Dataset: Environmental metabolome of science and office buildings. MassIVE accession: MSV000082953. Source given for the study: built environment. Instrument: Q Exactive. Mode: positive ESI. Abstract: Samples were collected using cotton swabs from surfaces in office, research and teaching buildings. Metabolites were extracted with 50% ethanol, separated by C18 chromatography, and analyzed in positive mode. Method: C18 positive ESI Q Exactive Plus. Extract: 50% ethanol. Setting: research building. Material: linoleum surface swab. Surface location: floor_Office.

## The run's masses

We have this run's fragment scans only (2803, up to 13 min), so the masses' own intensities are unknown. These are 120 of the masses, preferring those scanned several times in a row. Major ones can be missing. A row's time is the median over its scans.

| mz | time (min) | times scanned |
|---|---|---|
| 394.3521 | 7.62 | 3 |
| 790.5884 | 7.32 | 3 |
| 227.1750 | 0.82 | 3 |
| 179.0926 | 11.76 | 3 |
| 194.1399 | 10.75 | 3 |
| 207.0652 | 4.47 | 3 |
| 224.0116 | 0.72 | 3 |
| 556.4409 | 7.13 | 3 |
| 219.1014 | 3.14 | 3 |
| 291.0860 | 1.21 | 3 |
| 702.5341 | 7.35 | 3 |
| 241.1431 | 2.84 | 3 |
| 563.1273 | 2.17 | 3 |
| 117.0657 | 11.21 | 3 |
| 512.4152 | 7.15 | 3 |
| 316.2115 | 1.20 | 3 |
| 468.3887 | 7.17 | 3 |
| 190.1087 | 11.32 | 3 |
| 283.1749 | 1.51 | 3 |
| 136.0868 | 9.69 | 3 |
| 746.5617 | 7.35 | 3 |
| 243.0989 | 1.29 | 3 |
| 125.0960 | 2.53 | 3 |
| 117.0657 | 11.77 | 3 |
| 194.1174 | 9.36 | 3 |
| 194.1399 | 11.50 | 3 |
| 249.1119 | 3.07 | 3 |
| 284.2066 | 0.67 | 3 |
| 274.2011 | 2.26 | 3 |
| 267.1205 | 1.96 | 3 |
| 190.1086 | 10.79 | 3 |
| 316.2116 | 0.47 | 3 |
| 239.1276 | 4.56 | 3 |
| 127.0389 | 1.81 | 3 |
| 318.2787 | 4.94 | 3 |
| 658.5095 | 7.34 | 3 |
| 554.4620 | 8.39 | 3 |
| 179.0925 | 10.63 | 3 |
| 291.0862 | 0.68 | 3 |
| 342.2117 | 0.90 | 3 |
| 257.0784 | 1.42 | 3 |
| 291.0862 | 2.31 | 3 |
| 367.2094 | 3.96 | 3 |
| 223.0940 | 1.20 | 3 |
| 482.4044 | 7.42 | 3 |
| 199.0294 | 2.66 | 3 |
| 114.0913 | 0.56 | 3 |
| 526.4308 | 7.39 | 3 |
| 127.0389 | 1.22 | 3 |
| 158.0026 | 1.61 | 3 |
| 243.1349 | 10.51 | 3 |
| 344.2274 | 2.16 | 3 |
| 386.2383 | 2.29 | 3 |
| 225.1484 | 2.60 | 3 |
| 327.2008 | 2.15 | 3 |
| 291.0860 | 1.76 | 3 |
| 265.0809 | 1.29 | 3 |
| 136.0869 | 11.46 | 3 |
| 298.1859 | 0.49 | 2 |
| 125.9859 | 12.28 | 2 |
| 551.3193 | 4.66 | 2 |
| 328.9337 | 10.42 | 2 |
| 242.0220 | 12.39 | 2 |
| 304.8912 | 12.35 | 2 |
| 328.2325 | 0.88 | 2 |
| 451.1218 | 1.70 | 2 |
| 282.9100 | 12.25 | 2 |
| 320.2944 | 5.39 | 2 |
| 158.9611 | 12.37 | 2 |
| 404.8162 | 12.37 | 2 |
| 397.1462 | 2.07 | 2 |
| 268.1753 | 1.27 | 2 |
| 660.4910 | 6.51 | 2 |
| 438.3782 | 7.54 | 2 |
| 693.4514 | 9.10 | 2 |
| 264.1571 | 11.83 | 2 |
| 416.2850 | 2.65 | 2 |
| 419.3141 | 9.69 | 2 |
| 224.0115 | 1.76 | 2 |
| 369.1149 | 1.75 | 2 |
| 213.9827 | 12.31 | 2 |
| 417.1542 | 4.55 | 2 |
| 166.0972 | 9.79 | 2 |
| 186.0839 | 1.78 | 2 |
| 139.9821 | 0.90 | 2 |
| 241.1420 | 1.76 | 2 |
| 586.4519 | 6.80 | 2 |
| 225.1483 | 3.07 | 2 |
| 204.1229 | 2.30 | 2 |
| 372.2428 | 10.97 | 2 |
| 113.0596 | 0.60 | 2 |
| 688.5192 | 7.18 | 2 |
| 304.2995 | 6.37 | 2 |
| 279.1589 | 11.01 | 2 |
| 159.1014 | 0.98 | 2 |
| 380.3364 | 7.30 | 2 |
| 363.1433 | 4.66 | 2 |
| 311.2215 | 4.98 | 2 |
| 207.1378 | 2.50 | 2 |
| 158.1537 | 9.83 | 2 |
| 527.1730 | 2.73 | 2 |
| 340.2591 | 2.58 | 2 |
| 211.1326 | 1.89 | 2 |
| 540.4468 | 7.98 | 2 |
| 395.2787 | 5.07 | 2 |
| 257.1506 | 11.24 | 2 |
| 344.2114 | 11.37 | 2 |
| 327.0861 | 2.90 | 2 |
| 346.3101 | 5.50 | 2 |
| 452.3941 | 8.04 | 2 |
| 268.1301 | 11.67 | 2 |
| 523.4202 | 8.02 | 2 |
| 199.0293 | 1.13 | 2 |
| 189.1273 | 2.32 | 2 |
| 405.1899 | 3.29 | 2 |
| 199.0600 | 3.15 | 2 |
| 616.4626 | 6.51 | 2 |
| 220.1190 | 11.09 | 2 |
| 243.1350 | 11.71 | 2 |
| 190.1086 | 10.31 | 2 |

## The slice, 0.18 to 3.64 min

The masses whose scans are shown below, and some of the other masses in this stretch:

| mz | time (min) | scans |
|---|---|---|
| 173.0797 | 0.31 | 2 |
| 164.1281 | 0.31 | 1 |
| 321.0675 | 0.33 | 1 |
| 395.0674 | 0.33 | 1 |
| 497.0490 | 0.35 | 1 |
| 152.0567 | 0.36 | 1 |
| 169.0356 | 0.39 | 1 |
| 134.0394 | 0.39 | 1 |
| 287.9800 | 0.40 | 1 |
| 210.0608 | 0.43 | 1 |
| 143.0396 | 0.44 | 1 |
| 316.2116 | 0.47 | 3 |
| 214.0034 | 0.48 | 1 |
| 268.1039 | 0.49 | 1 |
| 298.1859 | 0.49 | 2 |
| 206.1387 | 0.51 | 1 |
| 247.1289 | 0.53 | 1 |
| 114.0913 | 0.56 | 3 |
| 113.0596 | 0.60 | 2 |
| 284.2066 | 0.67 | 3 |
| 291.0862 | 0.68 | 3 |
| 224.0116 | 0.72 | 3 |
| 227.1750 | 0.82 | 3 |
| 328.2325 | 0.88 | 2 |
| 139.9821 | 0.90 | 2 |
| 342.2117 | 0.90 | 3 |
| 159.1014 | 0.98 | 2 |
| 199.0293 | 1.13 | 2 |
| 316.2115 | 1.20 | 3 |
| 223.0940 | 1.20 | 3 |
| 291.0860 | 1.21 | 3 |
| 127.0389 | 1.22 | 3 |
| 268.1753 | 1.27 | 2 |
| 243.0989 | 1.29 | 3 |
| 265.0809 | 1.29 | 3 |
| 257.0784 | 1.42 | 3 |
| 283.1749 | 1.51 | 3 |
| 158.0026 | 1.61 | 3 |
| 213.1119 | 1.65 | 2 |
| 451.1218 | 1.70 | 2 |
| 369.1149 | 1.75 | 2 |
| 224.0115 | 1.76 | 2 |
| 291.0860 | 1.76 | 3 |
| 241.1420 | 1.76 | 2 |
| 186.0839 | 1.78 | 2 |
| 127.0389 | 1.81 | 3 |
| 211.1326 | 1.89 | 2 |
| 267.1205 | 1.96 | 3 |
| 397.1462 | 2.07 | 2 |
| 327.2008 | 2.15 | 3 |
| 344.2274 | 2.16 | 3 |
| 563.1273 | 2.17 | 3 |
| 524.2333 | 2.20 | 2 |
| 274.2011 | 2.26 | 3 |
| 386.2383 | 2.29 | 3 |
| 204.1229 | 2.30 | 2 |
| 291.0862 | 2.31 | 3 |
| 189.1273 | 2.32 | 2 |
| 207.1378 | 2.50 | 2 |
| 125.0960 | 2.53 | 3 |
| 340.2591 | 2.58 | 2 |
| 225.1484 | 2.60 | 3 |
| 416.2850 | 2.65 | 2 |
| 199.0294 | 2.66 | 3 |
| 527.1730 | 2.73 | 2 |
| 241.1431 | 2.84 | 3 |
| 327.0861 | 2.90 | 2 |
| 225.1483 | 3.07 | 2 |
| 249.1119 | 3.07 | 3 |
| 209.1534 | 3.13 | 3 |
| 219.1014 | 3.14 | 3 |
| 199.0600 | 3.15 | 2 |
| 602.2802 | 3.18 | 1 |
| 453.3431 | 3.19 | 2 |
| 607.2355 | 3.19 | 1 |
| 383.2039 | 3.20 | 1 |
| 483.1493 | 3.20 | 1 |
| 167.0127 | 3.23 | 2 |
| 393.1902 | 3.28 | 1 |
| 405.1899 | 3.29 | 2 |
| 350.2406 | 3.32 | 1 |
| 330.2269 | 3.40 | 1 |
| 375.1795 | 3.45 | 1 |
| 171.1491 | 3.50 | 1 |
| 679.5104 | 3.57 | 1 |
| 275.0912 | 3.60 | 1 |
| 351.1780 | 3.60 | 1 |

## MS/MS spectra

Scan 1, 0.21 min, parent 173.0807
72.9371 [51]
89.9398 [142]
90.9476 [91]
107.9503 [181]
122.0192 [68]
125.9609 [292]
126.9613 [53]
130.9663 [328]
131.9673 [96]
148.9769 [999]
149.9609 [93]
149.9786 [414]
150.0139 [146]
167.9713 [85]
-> Composition C8H13O4+; not identified further. A better scan would help confirm this. Much of the strong signal is not assigned to this ion.

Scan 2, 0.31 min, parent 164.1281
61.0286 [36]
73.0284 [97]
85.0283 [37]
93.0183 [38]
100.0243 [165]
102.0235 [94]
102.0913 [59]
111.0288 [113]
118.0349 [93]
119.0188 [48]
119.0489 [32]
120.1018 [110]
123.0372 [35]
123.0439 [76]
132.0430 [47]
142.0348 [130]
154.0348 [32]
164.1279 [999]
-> Ion formula probably C7H18NO3+.

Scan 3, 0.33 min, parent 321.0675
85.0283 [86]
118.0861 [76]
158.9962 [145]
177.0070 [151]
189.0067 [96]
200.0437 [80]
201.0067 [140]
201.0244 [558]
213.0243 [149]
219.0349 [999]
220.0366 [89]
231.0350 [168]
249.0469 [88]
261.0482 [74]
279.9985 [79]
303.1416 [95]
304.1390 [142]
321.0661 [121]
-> By mass alone: 118.0861 C5H12NO2+, 85.0283 C4H5O2+. No confident formula. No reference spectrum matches.

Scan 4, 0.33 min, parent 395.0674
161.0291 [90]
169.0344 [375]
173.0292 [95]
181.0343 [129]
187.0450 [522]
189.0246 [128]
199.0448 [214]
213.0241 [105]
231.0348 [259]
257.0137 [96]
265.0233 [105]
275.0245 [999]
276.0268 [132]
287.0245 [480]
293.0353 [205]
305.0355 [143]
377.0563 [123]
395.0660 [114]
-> Neutral losses: H2O to 377.0563. Candidate ion formulas, none certain: C18H16N2NaO5S+ 0.10. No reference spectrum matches.

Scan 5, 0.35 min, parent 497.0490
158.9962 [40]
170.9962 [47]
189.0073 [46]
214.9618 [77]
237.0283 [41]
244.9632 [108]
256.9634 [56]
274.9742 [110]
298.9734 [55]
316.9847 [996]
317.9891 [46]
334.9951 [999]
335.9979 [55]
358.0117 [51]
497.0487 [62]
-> Probably not a sample metabolite as such: iron adduct ion, FeC18H21N2O11+.

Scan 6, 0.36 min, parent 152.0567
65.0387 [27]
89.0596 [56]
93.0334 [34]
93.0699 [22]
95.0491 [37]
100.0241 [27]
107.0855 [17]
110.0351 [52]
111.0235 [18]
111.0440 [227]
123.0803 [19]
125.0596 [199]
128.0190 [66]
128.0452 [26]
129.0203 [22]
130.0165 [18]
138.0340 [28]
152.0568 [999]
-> Ion formula probably C5H6N5O+.

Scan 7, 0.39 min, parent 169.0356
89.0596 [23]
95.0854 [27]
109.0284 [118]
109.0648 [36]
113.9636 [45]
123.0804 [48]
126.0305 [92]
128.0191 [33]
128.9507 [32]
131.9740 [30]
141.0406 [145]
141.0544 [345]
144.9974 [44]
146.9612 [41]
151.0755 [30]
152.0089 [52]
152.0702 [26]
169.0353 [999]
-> Likely formula C5H4N4O3 ([M+H]+, ion C5H5N4O3+).

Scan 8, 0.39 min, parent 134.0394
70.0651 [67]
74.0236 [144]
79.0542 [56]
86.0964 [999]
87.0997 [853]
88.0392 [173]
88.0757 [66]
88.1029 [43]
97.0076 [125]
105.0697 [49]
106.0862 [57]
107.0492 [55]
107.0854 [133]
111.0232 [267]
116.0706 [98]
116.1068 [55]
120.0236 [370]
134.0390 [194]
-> No confident formula. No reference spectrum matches.

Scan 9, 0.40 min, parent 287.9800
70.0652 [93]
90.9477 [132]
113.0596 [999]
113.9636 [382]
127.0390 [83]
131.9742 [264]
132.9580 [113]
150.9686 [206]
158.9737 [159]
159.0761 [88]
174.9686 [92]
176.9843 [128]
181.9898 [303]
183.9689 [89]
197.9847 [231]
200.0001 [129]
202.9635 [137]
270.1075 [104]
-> Probably not a sample metabolite as such: iron adduct ion, FeC8H10NO7+.

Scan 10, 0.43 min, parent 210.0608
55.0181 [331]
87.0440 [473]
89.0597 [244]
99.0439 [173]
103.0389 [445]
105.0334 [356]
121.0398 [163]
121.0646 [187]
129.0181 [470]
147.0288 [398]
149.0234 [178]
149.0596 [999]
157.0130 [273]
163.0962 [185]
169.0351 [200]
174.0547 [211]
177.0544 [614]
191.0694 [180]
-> Likely formula C6H8O7 ([M+NH4]+, ion C6H12NO7+).

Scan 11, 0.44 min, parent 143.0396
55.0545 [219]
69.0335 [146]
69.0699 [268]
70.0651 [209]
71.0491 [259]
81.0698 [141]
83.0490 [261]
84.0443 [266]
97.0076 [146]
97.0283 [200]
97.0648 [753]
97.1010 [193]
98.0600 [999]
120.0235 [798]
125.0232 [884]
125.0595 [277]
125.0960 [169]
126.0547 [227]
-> By mass alone: 98.0600 C5H8NO+, 97.0648 C6H9O+, 84.0443 C4H6NO+, 83.0490 C5H7O+, 81.0698 C6H9+, 71.0491 C4H7O+, 70.0651 C4H8N+, 69.0699 C5H9+, 69.0335 C4H5O+. Often a marker: 84.0443 (glutamate or glutamine fragment), 70.0651 (proline immonium); isomers are possible. No confident formula. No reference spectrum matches.

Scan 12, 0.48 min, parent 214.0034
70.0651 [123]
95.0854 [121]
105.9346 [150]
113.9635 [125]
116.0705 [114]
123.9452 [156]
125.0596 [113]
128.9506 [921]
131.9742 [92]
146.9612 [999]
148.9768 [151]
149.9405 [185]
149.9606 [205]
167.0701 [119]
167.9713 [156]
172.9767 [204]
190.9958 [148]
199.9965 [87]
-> Likely inorganic or metal-containing ion.

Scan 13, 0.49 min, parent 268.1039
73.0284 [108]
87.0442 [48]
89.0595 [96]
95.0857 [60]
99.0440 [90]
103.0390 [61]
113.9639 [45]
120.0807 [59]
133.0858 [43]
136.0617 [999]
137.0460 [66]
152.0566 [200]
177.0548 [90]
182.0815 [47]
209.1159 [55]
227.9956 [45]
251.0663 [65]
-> Likely Adenosine, Nc1ncnc2c1ncn2C1OC(CO)C(O)C1O or a close isomer (C10H13N5O4, [M+H]+).
Possible structures for C10H13N5O4 [M+H]+ (probability):
  Adenosine, Nc1ncnc2c1ncn2C1OC(CO)C(O)C1O: 0.44
  other: 0.56
Fragment ions:
  152.0566 = C5H6N5O+
  137.0460 = C5H5N4O+
  136.0617 = C5H6N5+
  120.0807 = C8H10N+
  103.0390 = C4H7O3+
  99.0440 = C5H7O2+
  95.0857 = C7H11+
  89.0595 = C4H9O2+
  87.0442 = C4H7O2+
  73.0284 = C3H5O2+

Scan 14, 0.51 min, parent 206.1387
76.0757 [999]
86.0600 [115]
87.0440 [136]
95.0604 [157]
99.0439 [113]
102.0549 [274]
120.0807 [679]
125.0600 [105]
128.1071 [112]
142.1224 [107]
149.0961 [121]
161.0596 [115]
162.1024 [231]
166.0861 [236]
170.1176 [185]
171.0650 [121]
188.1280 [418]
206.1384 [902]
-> [M+H]+ of C9H19NO4, probably Dexpanthenol, CC(C)(CO)C(O)C(=O)NCCCO. Class: Fatty Acyls.
Possible structures for C9H19NO4 [M+H]+ (probability):
  Dexpanthenol, CC(C)(CO)C(O)C(=O)NCCCO: 0.80
  other: 0.20
Fragment ions:
  206.1384 = C9H20NO4+ precursor
  188.1280 = C9H18NO3+ (loss of H2O)
  170.1176 = C9H16NO2+ (loss of 2 H2O)
  142.1224 = C8H16NO+ (loss of CH2O2 + H2O)
  128.1071 = C7H14NO+ (loss of C2H6O3)
  125.0600 = C7H9O2+
  120.0807 = C8H10N+
  102.0549 = C4H8NO2+ (*C(=O)NCCCO)
  99.0439 = C5H7O2+
  87.0440 = C4H7O2+
  86.0600 = C4H8NO+
  76.0757 = C3H10NO+

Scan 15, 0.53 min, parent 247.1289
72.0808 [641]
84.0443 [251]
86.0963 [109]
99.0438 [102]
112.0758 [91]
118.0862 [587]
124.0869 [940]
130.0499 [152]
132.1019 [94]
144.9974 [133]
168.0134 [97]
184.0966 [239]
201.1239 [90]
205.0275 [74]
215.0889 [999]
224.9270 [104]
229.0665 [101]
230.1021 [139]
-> Likely formula C10H18N2O5 ([M+H]+, ion C10H19N2O5+).

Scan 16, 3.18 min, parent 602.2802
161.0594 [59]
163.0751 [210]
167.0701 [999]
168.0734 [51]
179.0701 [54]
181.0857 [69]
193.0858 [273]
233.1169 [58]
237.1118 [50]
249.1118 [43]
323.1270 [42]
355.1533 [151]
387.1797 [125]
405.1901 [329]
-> Tentatively COc1cc(CC(CO)C(COC2OC(CO)C(O)C(O)C2O)Cc2cc(OC)c(O)c(OC)c2)cc(OC)c1O or a related isomer (C28H40O13, [M+NH4]+). Class: Lignan glycosides.
Possible structures for C28H40O13 [M+NH4]+ (probability):
  COc1cc(CC(CO)C(COC2OC(CO)C(O)C(O)C2O)Cc2cc(OC)c(O)c(OC)c2)cc(OC)c1O: 0.23
  COCC(Cc1cc(OC)c(O)c(OC)c1)C(COC1OC(CO)C(O)C(O)C1O)Cc1cc(O)c(O)c(OC)c1: 0.04
  COc1cc(CC(CO)C(CO)Cc2cc(OC)c(OC3OC(CO)C(O)C(O)C3O)c(OC)c2)cc(OC)c1O: 0.03
  other: 0.70
Fragment ions:
  405.1901 = C22H29O7+
  323.1270 = C20H19O4+
  249.1118 = C14H17O4+
  237.1118 = C13H17O4+
  233.1169 = C14H17O3+
  193.0858 = C11H13O3+
  181.0857 = C10H13O3+
  179.0701 = C10H11O3+
  167.0701 = C9H11O3+
  163.0751 = C10H11O2+
  161.0594 = C10H9O2+

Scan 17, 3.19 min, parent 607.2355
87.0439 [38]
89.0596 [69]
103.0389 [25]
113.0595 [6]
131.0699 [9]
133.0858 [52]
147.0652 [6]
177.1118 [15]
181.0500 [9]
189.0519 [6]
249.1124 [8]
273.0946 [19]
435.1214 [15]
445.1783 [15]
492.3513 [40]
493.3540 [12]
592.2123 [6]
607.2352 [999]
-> Appears at about the same time as scan 16, and the two masses fit one molecule, C28H40O13, as [M+NH4]+ there and [M+Na]+ here. The ion is then C28H40NaO13+.
Fragment ions:
  607.2352 = C28H40NaO13+ precursor
  273.0946 = C10H18NaO7+
  249.1124 = C14H17O4+
  189.0519 = C9H10NaO3+
  181.0500 = C9H9O4+
  177.1118 = C8H17O4+
  147.0652 = C6H11O4+
  133.0858 = C6H13O3+
  131.0699 = C6H11O3+
  113.0595 = C6H9O2+
  103.0389 = C4H7O3+
  89.0596 = C4H9O2+
  87.0439 = C4H7O2+

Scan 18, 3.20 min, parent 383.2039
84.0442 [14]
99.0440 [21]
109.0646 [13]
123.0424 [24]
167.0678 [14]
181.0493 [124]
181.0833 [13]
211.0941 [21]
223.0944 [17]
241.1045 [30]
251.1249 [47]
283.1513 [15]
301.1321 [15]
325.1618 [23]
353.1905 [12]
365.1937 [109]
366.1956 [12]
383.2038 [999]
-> Likely formula C18H32O7 ([M+Na]+, ion C18H32NaO7+).
Fragment ions:
  383.2038 = C18H32NaO7+ precursor
  365.1937 = C18H30NaO6+ (loss of H2O)
  325.1618 = C15H26NaO6+ (loss of C3H6O)
  283.1513 = C13H24NaO5+
  251.1249 = C12H20NaO4+
  241.1045 = C10H18NaO5+
  223.0944 = C10H16NaO4+
  211.0941 = C9H16NaO4+
  181.0833 = C8H14NaO3+
  181.0493 = C9H9O4+
  167.0678 = C7H12NaO3+
  123.0424 = C5H8NaO2+
  109.0646 = C7H9O+
  99.0440 = C5H7O2+

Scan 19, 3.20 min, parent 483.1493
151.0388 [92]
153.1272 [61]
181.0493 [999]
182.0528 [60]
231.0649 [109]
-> Tentatively COc1cc(OC2OC(COC(=O)c3cc(OC)c(O)c(OC)c3)C(O)C(O)C2O)ccc1O or a related isomer (C22H26O12, [M+H]+). Class: Tannins.
Possible structures for C22H26O12 [M+H]+ (probability):
  COc1cc(OC2OC(COC(=O)c3cc(OC)c(O)c(OC)c3)C(O)C(O)C2O)ccc1O: 0.16
  4-Hydroxy-2-methoxyphenol 1-O-(6-O-syringoyl)glucoside, COc1cc(O)ccc1OC1OC(COC(=O)c2cc(OC)c(O)c(OC)c2)C(O)C(O)C1O: 0.04
  other: 0.80
Fragment ions:
  231.0649 = C13H11O4+
  181.0493 = C9H9O4+
  153.1272 = C10H17O+
  151.0388 = C8H7O3+

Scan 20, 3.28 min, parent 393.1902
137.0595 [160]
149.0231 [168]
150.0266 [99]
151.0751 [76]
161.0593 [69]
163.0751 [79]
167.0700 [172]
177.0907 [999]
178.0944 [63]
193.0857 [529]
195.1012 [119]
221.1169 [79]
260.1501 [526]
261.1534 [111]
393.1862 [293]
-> Likely formula C21H28O7 ([M+H]+, ion C21H29O7+).
Fragment ions:
  393.1862 = C21H29O7+ precursor
  221.1169 = C13H17O3+
  195.1012 = C11H15O3+
  193.0857 = C11H13O3+
  177.0907 = C11H13O2+
  167.0700 = C9H11O3+
  163.0751 = C10H11O2+
  161.0593 = C10H9O2+
  151.0751 = C9H11O2+
  149.0231 = C8H5O3+
  137.0595 = C8H9O2+

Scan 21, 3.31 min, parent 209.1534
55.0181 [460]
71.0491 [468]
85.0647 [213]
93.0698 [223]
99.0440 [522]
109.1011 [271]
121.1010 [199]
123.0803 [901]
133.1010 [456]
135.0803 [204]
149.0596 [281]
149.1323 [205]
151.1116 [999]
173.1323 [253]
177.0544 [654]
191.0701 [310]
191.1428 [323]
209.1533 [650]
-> Likely formula C13H20O2 ([M+H]+, ion C13H21O2+).
Possible structures for C13H20O2 [M+H]+ (probability):
  CC(=O)C=CC12OC1(C)CCCC2(C)C: 0.22
  3,5,5-trimethyl-4-(3-oxobutyl)cyclohex-2-en-1-one, CC(=O)CCC1C(C)=CC(=O)CC1(C)C: 0.09
  other: 0.69
Fragment ions:
  209.1533 = C13H21O2+ precursor
  191.1428 = C13H19O+ (loss of H2O)
  173.1323 = C13H17+ (loss of 2 H2O)
  151.1116 = C10H15O+ (loss of C3H6O)
  149.1323 = C11H17+ (loss of C2H4O2)
  135.0803 = C9H11O+ (loss of C4H10O)
  133.1010 = C10H13+ (loss of C3H8O2)
  123.0803 = C8H11O+ (loss of C5H10O)
  121.1010 = C9H13+ (loss of C4H8O2)
  109.1011 = C8H13+
  99.0440 = C5H7O2+
  93.0698 = C7H9+
  85.0647 = C5H9O+
  71.0491 = C4H7O+
  55.0181 = C3H3O+

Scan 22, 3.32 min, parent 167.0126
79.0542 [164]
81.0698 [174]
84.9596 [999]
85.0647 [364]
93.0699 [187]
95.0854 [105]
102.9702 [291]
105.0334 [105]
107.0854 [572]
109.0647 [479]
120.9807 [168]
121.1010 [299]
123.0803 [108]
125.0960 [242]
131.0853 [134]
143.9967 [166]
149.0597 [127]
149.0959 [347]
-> Likely inorganic or metal-containing ion. A better scan would help confirm this.

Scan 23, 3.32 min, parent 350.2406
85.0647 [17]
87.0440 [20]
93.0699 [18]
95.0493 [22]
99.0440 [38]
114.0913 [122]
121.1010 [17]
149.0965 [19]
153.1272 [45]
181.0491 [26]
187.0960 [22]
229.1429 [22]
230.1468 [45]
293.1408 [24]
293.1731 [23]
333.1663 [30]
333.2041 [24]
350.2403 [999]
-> Ion formula probably C17H33N3NaO3+. Another ion of the same compound would help confirm this.
Fragment ions:
  350.2403 = C17H33N3NaO3+ precursor
  230.1468 = C8H21N3NaO3+
  153.1272 = C10H17O+
  149.0965 = C10H13O+
  121.1010 = C9H13+
  114.0913 = C6H12NO+
  99.0440 = C5H7O2+
  95.0493 = C6H7O+
  93.0699 = C7H9+
  87.0440 = C4H7O2+
  85.0647 = C5H9O+

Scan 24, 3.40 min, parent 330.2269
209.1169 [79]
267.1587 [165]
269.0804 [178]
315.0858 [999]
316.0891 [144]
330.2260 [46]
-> Ion formula probably C17H32NO5+. A better scan would help confirm this. Much of the strong signal is not assigned to this ion.

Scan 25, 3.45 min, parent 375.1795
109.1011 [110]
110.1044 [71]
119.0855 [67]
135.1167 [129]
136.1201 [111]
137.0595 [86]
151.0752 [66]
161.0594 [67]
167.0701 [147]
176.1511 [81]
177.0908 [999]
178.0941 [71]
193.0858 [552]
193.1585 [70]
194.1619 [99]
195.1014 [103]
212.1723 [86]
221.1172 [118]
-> Likely formula C21H26O6 ([M+H]+, ion C21H27O6+).
Possible structures for C21H26O6 [M+H]+ (probability):
  Hexahydrocurcumin, COc1cc(CCC(=O)CC(O)CCc2ccc(O)c(OC)c2)ccc1O: 0.05
  CC=Cc1cc(OC)c(O)c(C(CO)Cc2cc(OC)c(O)c(OC)c2)c1: 0.04
  COc1cc(C2Oc3c(OC)cc(CCCO)cc3C2C)cc(OC)c1O (in silico): 0.04
  other: 0.87
Fragment ions:
  221.1172 = C13H17O3+
  195.1014 = C11H15O3+
  193.1585 = C13H21O+
  193.0858 = C11H13O3+
  177.0908 = C11H13O2+
  167.0701 = C9H11O3+
  161.0594 = C10H9O2+
  151.0752 = C9H11O2+
  137.0595 = C8H9O2+
  135.1167 = C10H15+
  119.0855 = C9H11+
  109.1011 = C8H13+

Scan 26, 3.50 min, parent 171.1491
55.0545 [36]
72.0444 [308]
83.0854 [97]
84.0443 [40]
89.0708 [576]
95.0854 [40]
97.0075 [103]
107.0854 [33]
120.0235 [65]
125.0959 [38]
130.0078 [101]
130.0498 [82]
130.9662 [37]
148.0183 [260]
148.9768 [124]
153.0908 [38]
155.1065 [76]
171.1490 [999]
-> Tentatively 3-Cyclohexyl-1,1-dimethylurea, CN(C)C(=O)NC1CCCCC1 or a related isomer (C9H18N2O, [M+H]+).
Possible structures for C9H18N2O [M+H]+ (probability):
  3-Cyclohexyl-1,1-dimethylurea, CN(C)C(=O)NC1CCCCC1: 0.47
  other: 0.53
Fragment ions:
  171.1490 = C9H19N2O+ precursor
  125.0959 = C8H13O+ (loss of CH6N2)
  107.0854 = C8H11+
  95.0854 = C7H11+ (loss of C2H8N2O)
  89.0708 = C3H9N2O+ (loss of C6H10)
  84.0443 = C4H6NO+ (loss of C5H13N)
  83.0854 = C6H11+ (loss of C3H8N2O)
  72.0444 = C3H6NO+ (loss of C6H13N)
  55.0545 = C4H7+

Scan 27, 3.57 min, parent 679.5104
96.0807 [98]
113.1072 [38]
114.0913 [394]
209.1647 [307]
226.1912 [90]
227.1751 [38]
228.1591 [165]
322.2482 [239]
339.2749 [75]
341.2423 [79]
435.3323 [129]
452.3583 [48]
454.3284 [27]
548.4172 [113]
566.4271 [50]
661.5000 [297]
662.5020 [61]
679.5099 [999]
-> Ion formula probably C36H67N6O6+. A better scan would help confirm this.
Fragment ions:
  679.5099 = C36H67N6O6+ precursor
  661.5000 = C36H65N6O5+ (loss of H2O)
  566.4271 = C30H56N5O5+
  548.4172 = C30H54N5O4+
  452.3583 = C24H46N5O3+
  435.3323 = C24H43N4O3+
  341.2423 = C18H33N2O4+
  339.2749 = C18H35N4O2+
  322.2482 = C18H32N3O2+
  228.1591 = C12H22NO3+
  227.1751 = C12H23N2O2+
  226.1912 = C12H24N3O+
  209.1647 = C12H21N2O+
  114.0913 = C6H12NO+
  113.1072 = C6H13N2+
  96.0807 = C6H10N+

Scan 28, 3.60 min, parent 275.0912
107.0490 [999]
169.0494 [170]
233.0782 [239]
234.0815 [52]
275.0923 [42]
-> [M+H]+ of C15H14O5, probably phloretin, O=C(CCc1ccc(O)cc1)c1c(O)cc(O)cc1O. Class: Linear 1,3-diarylpropanoids.
Possible structures for C15H14O5 [M+H]+ (probability):
  phloretin, O=C(CCc1ccc(O)cc1)c1c(O)cc(O)cc1O: 0.90
  other: 0.10
Fragment ions:
  275.0923 = C15H15O5+ precursor
  169.0494 = C8H9O4+ (*CC(=O)c1c(O)cc(O)cc1O)
  107.0490 = C7H7O+ hydroxybenzyl

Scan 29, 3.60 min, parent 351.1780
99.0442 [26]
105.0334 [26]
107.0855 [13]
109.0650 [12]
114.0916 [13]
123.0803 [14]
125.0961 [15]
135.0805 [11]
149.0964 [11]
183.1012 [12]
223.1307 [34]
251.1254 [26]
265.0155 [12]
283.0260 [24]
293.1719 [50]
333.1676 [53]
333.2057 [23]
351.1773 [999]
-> Ion formula probably C17H28NaO6+.
Fragment ions:
  351.1773 = C17H28NaO6+ precursor
  333.1676 = C17H26NaO5+ (loss of H2O)
  293.1719 = C15H26NaO4+ (loss of C2H2O2)
  251.1254 = C12H20NaO4+
  223.1307 = C11H20NaO3+
  183.1012 = C10H15O3+
  149.0964 = C10H13O+
  135.0805 = C9H11O+
  125.0961 = C8H13O+
  123.0803 = C8H11O+
  109.0650 = C7H9O+
  107.0855 = C8H11+
  105.0334 = C7H5O+
  99.0442 = C5H7O2+

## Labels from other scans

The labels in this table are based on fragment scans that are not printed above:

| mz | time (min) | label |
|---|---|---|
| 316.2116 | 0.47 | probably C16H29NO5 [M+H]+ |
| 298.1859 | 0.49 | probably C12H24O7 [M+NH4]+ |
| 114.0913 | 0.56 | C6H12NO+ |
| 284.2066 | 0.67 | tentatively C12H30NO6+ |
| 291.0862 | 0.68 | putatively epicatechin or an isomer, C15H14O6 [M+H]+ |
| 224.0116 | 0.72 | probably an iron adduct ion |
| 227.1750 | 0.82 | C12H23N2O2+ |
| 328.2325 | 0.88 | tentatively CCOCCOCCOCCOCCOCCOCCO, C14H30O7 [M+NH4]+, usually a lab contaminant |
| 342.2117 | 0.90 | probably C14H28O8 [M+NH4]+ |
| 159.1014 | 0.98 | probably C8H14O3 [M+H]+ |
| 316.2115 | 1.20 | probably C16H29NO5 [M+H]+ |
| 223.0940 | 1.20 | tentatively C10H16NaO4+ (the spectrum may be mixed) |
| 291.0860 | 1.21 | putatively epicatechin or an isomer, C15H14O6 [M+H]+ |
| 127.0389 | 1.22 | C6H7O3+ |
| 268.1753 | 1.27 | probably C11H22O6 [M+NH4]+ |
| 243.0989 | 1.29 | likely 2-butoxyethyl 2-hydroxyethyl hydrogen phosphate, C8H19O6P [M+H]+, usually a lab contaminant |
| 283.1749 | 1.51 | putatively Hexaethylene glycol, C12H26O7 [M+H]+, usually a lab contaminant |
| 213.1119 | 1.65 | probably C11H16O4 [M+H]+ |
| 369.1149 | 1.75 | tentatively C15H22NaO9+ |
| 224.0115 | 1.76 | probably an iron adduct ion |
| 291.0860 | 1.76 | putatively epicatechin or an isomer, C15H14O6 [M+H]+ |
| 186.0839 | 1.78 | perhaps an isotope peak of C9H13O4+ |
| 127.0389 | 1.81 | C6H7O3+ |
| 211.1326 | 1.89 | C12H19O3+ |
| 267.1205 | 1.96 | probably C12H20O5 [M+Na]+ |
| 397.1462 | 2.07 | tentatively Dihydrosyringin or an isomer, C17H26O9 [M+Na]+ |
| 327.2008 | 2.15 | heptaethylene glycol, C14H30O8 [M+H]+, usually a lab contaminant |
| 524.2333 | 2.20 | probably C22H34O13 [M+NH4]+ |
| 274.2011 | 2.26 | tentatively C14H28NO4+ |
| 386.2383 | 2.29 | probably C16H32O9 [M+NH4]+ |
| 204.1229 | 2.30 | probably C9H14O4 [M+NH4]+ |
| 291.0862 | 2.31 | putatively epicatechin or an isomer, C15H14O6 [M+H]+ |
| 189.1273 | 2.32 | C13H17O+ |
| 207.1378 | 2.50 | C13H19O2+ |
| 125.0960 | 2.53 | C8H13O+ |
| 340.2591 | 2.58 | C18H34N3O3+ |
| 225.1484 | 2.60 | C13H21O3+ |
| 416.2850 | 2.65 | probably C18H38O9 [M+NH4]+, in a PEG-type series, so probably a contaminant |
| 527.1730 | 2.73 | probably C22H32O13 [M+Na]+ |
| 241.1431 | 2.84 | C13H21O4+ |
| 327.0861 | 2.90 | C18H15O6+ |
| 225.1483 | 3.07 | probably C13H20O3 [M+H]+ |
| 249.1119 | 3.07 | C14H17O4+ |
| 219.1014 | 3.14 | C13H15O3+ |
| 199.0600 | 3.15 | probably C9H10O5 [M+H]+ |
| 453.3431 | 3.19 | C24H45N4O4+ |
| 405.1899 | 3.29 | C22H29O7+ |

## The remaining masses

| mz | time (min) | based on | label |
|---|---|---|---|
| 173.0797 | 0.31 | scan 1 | probably C8H13O4+ (the spectrum may be mixed) |
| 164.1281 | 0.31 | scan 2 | tentatively C7H18NO3+ |
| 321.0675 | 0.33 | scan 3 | unassigned |
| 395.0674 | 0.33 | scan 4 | unassigned |
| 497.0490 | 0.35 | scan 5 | probably an iron adduct ion |
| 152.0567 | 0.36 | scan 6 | tentatively C5H6N5O+ |
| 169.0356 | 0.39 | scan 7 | probably C5H4N4O3 [M+H]+ |
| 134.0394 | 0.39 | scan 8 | unassigned |
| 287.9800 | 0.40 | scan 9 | probably an iron adduct ion |
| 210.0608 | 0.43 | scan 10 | probably C6H8O7 [M+NH4]+ |
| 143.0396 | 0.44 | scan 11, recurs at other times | unassigned (perhaps background, or a peak's tail) |
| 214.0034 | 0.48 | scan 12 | probably an inorganic or metal-containing ion |
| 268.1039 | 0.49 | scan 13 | likely Adenosine or an isomer, C10H13N5O4 [M+H]+ |
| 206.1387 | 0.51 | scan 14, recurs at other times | likely Dexpanthenol, C9H19NO4 [M+H]+ (perhaps background, or a peak's tail) |
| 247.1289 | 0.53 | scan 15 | probably C10H18N2O5 [M+H]+ |
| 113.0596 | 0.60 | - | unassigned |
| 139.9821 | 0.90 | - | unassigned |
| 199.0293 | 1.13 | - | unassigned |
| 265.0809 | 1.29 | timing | probably [M+Na]+ of the molecule that gives 243.0989 (C8H19O6P), usually a lab contaminant |
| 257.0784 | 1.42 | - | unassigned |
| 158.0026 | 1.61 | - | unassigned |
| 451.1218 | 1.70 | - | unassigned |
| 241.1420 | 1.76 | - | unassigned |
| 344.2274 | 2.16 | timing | probably [M+NH4]+ of the molecule that gives 327.2008 (heptaethylene glycol), usually a lab contaminant |
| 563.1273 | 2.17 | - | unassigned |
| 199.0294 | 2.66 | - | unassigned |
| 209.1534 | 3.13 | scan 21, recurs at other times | probably C13H20O2 [M+H]+ (perhaps background, or a peak's tail) |
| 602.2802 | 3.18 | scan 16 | tentatively COc1cc(CC(CO)C(COC2OC(CO)C(O)C(O)C2O)Cc2cc(OC)c(O)c(OC)c2)cc(OC)c1O or an isomer, C28H40O13 [M+NH4]+ |
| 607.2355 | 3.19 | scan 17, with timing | probably [M+Na]+ of the molecule that gives 602.2802 (C28H40O13) |
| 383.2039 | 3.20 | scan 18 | probably C18H32O7 [M+Na]+ |
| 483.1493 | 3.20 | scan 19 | tentatively COc1cc(OC2OC(COC(=O)c3cc(OC)c(O)c(OC)c3)C(O)C(O)C2O)ccc1O or an isomer, C22H26O12 [M+H]+ |
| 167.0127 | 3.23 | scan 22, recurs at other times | probably an inorganic or metal-containing ion (perhaps background, or a peak's tail) |
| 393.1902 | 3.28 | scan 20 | probably C21H28O7 [M+H]+ |
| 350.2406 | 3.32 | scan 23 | tentatively C17H33N3NaO3+ |
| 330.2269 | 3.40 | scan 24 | tentatively C17H32NO5+ (the spectrum may be mixed) |
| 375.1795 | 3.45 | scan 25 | probably C21H26O6 [M+H]+ |
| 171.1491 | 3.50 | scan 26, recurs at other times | tentatively 3-Cyclohexyl-1,1-dimethylurea or an isomer, C9H18N2O [M+H]+ (perhaps background, or a peak's tail) |
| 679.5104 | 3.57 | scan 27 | tentatively C36H67N6O6+ |
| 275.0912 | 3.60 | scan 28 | likely phloretin, C15H14O5 [M+H]+ |
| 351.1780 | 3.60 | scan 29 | tentatively C17H28NaO6+ |

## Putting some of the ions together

- At 1.29 min, 2 masses probably come from one molecule, likely 2-butoxyethyl 2-hydroxyethyl hydrogen phosphate (C8H19O6P), usually a lab contaminant: 243.0989 [M+H]+ and 265.0809 [M+Na]+.
- At 2.15 min, 2 masses probably come from one molecule, heptaethylene glycol (C14H30O8), usually a lab contaminant: 327.2008 [M+H]+ and 344.2274 [M+NH4]+.
- At 3.18 min, 2 masses probably come from one molecule, tentatively COc1cc(CC(CO)C(COC2OC(CO)C(O)C(O)C2O)Cc2cc(OC)c(O)c(OC)c2)cc(OC)c1O or an isomer (C28H40O13): 602.2802 [M+NH4]+ and 607.2355 [M+Na]+.